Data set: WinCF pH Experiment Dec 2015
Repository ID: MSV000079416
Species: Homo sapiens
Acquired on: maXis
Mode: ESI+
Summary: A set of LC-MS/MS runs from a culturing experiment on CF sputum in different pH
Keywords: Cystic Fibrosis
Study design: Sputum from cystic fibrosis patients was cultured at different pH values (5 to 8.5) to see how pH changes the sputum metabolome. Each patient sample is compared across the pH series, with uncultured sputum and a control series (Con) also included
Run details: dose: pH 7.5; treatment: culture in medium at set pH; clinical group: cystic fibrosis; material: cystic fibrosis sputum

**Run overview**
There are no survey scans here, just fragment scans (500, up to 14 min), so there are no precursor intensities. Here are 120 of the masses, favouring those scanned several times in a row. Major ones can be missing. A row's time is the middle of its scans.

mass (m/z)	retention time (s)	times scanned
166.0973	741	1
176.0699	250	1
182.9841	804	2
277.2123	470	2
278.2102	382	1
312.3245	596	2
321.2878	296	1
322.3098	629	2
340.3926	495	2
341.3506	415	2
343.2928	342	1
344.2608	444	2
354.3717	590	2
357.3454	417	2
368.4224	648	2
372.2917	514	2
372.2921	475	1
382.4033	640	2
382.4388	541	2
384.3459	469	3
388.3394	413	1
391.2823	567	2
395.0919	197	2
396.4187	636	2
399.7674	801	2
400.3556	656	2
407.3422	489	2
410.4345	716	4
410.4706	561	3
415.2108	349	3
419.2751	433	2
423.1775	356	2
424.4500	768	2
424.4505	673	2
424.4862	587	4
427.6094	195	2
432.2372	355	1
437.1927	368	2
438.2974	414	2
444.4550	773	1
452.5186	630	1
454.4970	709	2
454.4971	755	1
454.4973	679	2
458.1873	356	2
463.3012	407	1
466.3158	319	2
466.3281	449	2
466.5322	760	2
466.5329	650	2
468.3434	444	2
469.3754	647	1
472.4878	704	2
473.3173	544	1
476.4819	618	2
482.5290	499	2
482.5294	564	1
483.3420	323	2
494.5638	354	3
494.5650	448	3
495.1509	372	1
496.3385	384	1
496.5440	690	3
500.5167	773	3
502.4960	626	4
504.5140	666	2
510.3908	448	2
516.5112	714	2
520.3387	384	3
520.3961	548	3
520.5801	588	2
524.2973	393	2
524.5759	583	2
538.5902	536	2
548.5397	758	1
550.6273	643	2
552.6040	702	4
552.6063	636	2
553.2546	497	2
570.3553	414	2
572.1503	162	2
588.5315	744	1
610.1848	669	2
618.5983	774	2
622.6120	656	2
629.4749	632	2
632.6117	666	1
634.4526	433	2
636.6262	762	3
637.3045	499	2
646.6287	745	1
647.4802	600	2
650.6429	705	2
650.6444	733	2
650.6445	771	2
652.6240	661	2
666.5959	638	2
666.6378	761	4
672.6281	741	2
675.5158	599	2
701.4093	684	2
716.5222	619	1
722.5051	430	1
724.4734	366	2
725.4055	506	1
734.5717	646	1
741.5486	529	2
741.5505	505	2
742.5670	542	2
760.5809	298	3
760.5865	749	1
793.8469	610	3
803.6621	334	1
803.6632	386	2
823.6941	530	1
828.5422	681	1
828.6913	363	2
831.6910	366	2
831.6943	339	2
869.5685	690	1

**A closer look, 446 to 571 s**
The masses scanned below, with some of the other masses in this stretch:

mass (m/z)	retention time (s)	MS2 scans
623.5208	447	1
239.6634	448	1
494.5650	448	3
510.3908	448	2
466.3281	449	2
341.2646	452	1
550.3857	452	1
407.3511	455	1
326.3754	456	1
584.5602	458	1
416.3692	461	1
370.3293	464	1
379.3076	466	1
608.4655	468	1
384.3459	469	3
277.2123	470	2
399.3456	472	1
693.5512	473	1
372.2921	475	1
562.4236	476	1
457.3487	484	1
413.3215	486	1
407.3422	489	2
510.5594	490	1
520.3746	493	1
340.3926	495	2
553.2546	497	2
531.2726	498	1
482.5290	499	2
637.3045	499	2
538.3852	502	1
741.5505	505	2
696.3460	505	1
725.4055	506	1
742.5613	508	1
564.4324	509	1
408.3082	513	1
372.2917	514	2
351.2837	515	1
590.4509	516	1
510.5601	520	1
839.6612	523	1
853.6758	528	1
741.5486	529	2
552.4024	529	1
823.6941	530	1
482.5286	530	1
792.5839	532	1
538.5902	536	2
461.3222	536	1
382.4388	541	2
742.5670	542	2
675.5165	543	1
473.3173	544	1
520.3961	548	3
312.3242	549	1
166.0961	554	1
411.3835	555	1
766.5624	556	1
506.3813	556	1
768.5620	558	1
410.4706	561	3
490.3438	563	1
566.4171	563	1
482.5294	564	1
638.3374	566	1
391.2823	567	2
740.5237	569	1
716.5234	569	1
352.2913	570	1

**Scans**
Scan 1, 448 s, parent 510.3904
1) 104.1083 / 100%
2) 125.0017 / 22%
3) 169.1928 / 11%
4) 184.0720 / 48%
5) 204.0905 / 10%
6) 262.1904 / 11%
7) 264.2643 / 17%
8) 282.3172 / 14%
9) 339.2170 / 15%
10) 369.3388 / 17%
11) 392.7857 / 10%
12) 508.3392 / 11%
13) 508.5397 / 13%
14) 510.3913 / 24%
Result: Best ion formula, uncertain: C26H57NO6P+. A better scan would help confirm this.

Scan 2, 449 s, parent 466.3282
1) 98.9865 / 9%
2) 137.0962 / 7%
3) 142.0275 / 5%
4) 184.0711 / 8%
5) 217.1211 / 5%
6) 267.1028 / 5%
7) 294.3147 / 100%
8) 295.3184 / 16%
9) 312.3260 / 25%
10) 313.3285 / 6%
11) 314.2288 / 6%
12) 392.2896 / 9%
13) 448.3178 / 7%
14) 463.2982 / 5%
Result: Probably LPE O-18:1, C23H48NO6P, as [M+H]+.
Peak assignments:
  m/z 137.0962 C9H13O+
  m/z 217.1211 C14H17O2+
  m/z 294.3147 C20H40N+
  m/z 312.3260 C20H42NO+
  m/z 392.2896 C20H43NO4P+
  m/z 448.3178 C23H47NO5P+

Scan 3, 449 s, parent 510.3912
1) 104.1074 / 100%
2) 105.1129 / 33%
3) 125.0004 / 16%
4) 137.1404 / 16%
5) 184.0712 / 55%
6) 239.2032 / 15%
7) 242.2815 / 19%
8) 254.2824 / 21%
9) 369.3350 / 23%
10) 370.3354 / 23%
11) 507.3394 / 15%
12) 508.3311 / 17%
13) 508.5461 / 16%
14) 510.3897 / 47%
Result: Best ion formula, uncertain: C26H57NO6P+.

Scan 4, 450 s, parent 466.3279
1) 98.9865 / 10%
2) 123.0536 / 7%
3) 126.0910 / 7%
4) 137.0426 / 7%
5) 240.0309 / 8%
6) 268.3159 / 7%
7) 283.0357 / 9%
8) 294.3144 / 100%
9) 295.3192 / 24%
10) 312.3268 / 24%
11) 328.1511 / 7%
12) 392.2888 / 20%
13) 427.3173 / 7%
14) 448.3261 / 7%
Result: Probably LPE O-18:1, C23H48NO6P, as [M+H]+.
Peak assignments:
  m/z 126.0910 C7H12NO+
  m/z 294.3144 C20H40N+
  m/z 312.3268 C20H42NO+
  m/z 392.2888 C20H43NO4P+
  m/z 427.3173 C21H48O6P+

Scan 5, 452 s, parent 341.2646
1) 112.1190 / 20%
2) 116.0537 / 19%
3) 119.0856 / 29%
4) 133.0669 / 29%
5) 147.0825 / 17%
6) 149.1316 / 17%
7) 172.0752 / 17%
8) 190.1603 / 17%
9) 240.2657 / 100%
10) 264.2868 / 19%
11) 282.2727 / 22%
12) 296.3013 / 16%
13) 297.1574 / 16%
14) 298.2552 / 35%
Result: By mass alone: 119.0856 C9H11+.

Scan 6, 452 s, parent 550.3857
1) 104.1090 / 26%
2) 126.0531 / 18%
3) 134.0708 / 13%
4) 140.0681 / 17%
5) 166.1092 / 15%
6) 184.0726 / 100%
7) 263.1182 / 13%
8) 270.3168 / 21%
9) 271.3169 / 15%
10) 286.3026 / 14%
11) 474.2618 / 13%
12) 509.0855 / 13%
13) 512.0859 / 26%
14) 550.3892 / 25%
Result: Best ion formula, uncertain: C28H57NO7P+.

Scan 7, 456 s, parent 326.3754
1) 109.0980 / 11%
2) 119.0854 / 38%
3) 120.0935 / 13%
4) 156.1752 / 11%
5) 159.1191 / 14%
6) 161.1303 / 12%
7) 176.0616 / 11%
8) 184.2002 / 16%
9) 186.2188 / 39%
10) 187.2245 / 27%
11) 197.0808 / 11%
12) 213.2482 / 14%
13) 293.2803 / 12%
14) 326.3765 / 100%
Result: By mass alone: 119.0854 C9H11+.

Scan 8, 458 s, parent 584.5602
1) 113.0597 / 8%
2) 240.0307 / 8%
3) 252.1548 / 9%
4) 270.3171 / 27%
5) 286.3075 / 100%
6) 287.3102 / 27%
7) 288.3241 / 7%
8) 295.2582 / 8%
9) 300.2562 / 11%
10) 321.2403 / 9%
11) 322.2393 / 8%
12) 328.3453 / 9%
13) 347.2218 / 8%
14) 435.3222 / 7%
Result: Ranked ion formulas (unconfirmed): C36H74NO4+ 0.13.

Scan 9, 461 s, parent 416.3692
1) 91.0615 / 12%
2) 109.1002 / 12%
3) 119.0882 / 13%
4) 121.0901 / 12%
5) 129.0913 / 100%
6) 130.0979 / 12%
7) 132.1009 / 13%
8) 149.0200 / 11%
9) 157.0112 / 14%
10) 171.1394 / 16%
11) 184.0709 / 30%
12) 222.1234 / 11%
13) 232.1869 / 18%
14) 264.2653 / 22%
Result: By mass alone: 129.0913 C7H13O2+, 109.1002 C8H13+.

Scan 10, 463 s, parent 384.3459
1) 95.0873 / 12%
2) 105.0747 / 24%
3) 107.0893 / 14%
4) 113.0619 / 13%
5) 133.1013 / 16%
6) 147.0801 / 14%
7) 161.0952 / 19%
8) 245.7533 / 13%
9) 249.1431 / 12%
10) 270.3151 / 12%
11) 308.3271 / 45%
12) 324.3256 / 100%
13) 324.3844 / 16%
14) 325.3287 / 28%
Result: Ion formula C23H46NO3+; adduct and structure open. Much of the strong signal is not assigned to this ion.

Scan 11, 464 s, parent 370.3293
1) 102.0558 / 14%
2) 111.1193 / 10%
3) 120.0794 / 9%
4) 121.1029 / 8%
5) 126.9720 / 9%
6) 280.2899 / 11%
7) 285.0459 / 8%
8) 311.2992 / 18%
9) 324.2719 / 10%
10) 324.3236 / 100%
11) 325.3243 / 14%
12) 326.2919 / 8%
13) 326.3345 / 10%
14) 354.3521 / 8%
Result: Ion formula C22H44NO3+; adduct and structure open.
Peak assignments:
  m/z 120.0794 C8H10N+
  m/z 324.3236 C21H42NO+

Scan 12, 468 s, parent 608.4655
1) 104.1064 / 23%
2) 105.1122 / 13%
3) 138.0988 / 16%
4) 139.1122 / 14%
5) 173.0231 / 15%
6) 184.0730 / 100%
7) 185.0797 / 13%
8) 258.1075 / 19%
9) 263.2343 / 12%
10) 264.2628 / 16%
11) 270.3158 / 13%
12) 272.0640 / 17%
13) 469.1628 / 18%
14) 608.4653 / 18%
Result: By mass alone: 139.1122 C9H15O+, 105.1122 C3H13N4+, 104.1064 C5H14NO+. Possible markers: 104.1064 (choline).

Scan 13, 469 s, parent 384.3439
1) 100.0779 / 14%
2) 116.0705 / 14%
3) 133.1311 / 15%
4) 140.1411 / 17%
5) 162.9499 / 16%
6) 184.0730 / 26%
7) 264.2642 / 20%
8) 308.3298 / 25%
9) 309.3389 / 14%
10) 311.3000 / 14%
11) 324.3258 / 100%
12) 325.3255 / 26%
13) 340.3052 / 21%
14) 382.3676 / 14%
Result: Best ion formula, uncertain: C23H46NO3+. Much of the strong signal is not assigned to this ion.

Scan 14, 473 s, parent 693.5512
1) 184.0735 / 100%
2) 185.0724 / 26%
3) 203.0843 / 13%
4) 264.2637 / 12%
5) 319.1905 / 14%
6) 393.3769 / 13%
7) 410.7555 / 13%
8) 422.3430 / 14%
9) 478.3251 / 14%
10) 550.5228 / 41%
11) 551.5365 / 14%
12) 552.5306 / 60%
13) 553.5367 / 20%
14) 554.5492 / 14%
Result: Best ion formula, uncertain: C37H78N2O7P+.
Peak assignments:
  m/z 203.0843 C16H11+
  m/z 478.3251 C24H49NO6P+
  m/z 551.5365 C36H71O3+
  m/z 552.5306 C35H70NO3+
  m/z 554.5492 C35H72NO3+

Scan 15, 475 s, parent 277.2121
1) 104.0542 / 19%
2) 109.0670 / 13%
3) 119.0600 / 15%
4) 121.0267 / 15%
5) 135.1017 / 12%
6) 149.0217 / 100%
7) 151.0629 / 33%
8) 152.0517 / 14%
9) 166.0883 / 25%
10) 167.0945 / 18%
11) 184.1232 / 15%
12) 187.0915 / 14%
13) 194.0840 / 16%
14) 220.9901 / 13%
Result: By mass alone: 135.1017 C6H15O3+.

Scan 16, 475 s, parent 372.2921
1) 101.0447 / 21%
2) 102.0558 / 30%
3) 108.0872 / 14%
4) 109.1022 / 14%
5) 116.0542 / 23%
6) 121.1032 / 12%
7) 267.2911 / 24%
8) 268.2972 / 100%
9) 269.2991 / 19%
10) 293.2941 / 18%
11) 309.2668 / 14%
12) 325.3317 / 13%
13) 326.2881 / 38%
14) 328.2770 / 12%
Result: Precursor loses CH2O2 to 326.2881.

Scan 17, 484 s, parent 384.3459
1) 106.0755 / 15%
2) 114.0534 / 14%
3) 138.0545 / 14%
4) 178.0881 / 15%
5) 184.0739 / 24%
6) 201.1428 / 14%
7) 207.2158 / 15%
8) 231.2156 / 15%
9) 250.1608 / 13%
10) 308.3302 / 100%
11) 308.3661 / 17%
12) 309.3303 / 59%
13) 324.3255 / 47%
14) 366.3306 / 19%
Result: Ion formula C23H46NO3+; adduct and structure open. Much of the strong signal is not assigned to this ion.

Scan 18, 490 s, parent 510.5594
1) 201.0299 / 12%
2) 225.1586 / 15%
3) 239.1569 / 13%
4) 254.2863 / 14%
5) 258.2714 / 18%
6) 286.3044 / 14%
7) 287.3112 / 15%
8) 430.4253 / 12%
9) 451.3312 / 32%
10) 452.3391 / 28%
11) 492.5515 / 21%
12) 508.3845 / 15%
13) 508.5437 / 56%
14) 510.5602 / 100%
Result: Best ion formula, uncertain: C34H72NO+.

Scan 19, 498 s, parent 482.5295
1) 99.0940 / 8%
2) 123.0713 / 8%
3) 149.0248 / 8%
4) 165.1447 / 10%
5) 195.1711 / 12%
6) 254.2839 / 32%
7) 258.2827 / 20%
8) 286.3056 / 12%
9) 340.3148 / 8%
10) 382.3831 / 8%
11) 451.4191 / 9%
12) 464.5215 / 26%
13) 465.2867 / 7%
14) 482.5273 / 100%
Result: Precursor loses H2O to 464.5215.

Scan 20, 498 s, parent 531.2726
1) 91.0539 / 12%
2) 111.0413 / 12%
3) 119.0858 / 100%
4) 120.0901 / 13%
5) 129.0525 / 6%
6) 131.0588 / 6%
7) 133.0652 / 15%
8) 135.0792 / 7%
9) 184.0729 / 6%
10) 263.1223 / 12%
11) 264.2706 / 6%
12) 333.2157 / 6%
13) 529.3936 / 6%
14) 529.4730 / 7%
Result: By mass alone: 119.0858 C9H11+, 91.0539 C7H7+.

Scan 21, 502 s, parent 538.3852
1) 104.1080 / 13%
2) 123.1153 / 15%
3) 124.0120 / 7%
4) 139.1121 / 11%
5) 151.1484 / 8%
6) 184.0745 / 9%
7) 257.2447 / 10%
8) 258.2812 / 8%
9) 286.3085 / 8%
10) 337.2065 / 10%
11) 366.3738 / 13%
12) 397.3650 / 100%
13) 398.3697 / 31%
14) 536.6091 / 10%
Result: Ion formula C27H57NO7P+; adduct and structure open. Likely class: Glycerophospholipids.
Peak assignments:
  m/z 123.1153 C9H15+
  m/z 139.1121 C9H15O+
  m/z 151.1484 C11H19+
  m/z 257.2447 C16H33O2+
  m/z 286.3085 C18H40NO+
  m/z 366.3738 C24H48NO+
  m/z 397.3650 C25H49O3+

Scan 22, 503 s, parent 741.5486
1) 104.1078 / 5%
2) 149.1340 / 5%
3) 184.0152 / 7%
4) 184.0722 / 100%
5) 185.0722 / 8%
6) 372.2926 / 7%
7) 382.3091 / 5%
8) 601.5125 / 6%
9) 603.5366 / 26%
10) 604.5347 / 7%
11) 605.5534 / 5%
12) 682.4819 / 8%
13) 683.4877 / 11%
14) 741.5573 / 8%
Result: A weak lead: SM 36:4;O3, C41H77N2O7P, [M+H]+.
Peak assignments:
  m/z 184.0152 C7H7NO3P+
  m/z 682.4819 C38H69NO7P+
  m/z 683.4877 C38H70NO7P+•
  m/z 741.5573 precursor

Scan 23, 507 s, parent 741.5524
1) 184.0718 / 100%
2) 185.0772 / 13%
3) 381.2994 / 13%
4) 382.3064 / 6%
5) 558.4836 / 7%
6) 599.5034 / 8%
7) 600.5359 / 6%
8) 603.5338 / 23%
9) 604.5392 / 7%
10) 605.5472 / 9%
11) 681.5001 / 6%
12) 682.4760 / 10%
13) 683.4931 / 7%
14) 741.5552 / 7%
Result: Best ion formula, uncertain: C41H78N2O7P+.
Peak assignments:
  m/z 558.4836 C36H64NO3+
  m/z 600.5359 C39H70NO3+
  m/z 682.4760 C38H69NO7P+
  m/z 741.5552 precursor

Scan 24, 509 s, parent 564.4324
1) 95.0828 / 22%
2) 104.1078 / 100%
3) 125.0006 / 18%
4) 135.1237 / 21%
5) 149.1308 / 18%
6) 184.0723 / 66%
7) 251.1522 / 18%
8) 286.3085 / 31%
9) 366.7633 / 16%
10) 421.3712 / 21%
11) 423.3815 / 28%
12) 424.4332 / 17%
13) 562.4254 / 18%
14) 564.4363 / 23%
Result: No confident match or formula.

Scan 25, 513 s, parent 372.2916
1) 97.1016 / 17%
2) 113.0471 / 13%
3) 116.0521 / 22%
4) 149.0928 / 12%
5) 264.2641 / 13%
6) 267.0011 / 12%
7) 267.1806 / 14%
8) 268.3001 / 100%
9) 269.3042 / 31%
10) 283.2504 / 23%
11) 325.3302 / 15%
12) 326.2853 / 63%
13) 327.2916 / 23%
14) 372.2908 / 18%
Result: Precursor loses CH2O2 to 326.2853. By mass alone: 97.1016 C7H13+.

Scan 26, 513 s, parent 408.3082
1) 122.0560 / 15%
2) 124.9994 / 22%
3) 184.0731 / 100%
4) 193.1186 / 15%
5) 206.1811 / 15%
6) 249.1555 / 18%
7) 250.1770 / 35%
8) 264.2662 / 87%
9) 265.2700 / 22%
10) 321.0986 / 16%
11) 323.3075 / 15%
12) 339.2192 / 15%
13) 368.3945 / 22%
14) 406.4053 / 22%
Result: Unknown.

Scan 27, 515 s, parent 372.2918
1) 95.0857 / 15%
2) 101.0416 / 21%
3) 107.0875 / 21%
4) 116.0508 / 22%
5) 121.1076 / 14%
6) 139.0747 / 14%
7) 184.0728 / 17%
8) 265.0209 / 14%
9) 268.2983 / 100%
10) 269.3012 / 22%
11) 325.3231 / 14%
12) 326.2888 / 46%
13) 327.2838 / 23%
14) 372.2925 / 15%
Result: Precursor loses CH2O2 to 326.2888. By mass alone: 95.0857 C7H11+.

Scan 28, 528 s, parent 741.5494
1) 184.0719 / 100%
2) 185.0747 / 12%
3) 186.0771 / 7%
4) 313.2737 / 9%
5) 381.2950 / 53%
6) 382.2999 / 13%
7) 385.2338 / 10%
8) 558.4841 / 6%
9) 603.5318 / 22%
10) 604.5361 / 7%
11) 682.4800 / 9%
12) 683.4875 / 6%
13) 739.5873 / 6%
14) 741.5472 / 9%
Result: Probably SM 36:4;O3, C41H77N2O7P, as [M+H]+.
Peak assignments:
  m/z 558.4841 C36H64NO3+
  m/z 682.4800 C38H69NO7P+
  m/z 741.5472 precursor

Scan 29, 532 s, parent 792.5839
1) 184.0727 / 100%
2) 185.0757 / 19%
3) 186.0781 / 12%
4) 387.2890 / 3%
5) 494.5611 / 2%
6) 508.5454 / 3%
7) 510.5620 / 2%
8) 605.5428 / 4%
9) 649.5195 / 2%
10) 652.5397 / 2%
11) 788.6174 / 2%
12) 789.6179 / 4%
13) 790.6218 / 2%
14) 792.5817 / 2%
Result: [M+H]+ of PC O-38:6, C46H82NO7P (rule-based lipid annotation).

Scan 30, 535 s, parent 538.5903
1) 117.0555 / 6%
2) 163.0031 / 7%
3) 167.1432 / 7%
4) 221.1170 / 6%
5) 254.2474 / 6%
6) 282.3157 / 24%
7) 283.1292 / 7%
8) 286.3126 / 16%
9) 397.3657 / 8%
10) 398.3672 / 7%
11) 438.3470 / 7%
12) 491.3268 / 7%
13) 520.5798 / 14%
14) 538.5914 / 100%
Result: Precursor loses H2O to 520.5798. By mass alone: 167.1432 C11H19O+.

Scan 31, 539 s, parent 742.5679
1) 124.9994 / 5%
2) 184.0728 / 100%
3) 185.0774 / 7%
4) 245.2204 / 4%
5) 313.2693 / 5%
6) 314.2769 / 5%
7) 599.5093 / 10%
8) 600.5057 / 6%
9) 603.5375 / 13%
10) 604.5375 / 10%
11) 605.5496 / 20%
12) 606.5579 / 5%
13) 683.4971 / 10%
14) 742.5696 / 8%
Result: Ion C42H81NO7P+, likely [M+H]+ of C42H80NO7P; structure open.
Peak assignments:
  m/z 124.9994 C2H6O4P+
  m/z 600.5057 C35H71NO4P+
  m/z 604.5375 C35H75NO4P+
  m/z 605.5496 C39H73O4+
  m/z 606.5579 C35H77NO4P+
  m/z 683.4971 C39H72O7P+
  m/z 742.5696 precursor

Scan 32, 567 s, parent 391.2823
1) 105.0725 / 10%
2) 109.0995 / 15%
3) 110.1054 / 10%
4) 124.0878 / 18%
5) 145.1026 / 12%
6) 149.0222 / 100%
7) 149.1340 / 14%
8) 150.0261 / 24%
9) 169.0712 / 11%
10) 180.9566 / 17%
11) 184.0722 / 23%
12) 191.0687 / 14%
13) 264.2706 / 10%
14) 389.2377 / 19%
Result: Ion C24H39O4+, likely [M+H]+ of C24H38O4; structure open.
Peak assignments:
  m/z 149.0222 C8H5O3+
  m/z 191.0687 C11H11O3+

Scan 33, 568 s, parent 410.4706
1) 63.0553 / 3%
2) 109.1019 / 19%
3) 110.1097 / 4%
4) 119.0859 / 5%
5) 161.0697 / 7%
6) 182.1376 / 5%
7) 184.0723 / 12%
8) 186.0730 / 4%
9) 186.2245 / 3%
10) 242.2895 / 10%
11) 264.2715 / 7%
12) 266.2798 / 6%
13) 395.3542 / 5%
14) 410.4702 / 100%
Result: By mass alone: 119.0859 C9H11+, 109.1019 C8H13+.

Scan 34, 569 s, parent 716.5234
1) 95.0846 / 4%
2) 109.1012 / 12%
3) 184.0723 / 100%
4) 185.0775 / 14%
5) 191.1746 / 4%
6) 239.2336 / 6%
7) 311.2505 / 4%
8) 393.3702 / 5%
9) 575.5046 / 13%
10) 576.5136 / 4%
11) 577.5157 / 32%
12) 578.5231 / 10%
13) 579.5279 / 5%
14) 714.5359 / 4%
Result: Best ion formula, uncertain: C39H75NO8P+. A better scan would help confirm this.
Peak assignments:
  m/z 109.1012 C8H13+
  m/z 393.3702 C26H49O2+
  m/z 575.5046 C37H67O4+
  m/z 577.5157 C37H69O4+

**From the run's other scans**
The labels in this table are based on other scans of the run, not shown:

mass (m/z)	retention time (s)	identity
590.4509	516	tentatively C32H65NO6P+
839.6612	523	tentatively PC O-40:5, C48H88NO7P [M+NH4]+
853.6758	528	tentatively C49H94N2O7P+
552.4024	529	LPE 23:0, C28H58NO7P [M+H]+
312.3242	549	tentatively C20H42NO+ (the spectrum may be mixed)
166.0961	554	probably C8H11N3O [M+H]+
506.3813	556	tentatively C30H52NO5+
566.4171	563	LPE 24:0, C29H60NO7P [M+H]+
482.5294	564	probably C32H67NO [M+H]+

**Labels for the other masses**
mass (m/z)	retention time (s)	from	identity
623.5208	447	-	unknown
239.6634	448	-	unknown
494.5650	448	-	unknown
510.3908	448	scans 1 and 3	tentatively C26H57NO6P+
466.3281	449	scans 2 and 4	likely LPE O-18:1, C23H48NO6P [M+H]+
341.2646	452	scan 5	unknown
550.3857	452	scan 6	tentatively C28H57NO7P+
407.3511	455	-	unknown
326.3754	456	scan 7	unknown
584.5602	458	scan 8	unknown
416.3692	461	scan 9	unknown
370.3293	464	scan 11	C22H44NO3+
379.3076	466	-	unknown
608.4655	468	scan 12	unknown
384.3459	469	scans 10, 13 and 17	probably C23H46NO3+ (the spectrum may be mixed)
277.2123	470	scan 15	unknown
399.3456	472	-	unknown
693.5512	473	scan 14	tentatively C37H78N2O7P+
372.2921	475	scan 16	unknown
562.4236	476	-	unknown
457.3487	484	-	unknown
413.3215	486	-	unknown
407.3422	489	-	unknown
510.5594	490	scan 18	tentatively C34H72NO+
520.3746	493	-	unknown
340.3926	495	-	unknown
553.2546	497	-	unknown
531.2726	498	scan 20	unknown
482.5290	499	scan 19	unknown
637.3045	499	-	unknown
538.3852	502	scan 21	C27H57NO7P+
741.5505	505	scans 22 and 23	tentatively SM 36:4;O3, C41H77N2O7P [M+H]+
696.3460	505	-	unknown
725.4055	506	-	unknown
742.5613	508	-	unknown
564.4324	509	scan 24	unknown
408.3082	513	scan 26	unknown
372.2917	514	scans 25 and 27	unknown
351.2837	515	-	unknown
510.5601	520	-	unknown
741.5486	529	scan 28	likely SM 36:4;O3, C41H77N2O7P [M+H]+
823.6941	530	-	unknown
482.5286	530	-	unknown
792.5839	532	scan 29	PC O-38:6, C46H82NO7P [M+H]+
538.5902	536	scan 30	unknown
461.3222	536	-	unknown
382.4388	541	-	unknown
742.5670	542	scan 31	probably C42H80NO7P [M+H]+
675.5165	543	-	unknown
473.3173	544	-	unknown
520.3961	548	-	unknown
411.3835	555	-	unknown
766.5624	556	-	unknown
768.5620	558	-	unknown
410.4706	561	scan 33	unknown
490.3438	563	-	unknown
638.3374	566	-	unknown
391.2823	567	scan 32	probably C24H38O4 [M+H]+
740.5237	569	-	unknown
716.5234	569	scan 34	tentatively C39H75NO8P+
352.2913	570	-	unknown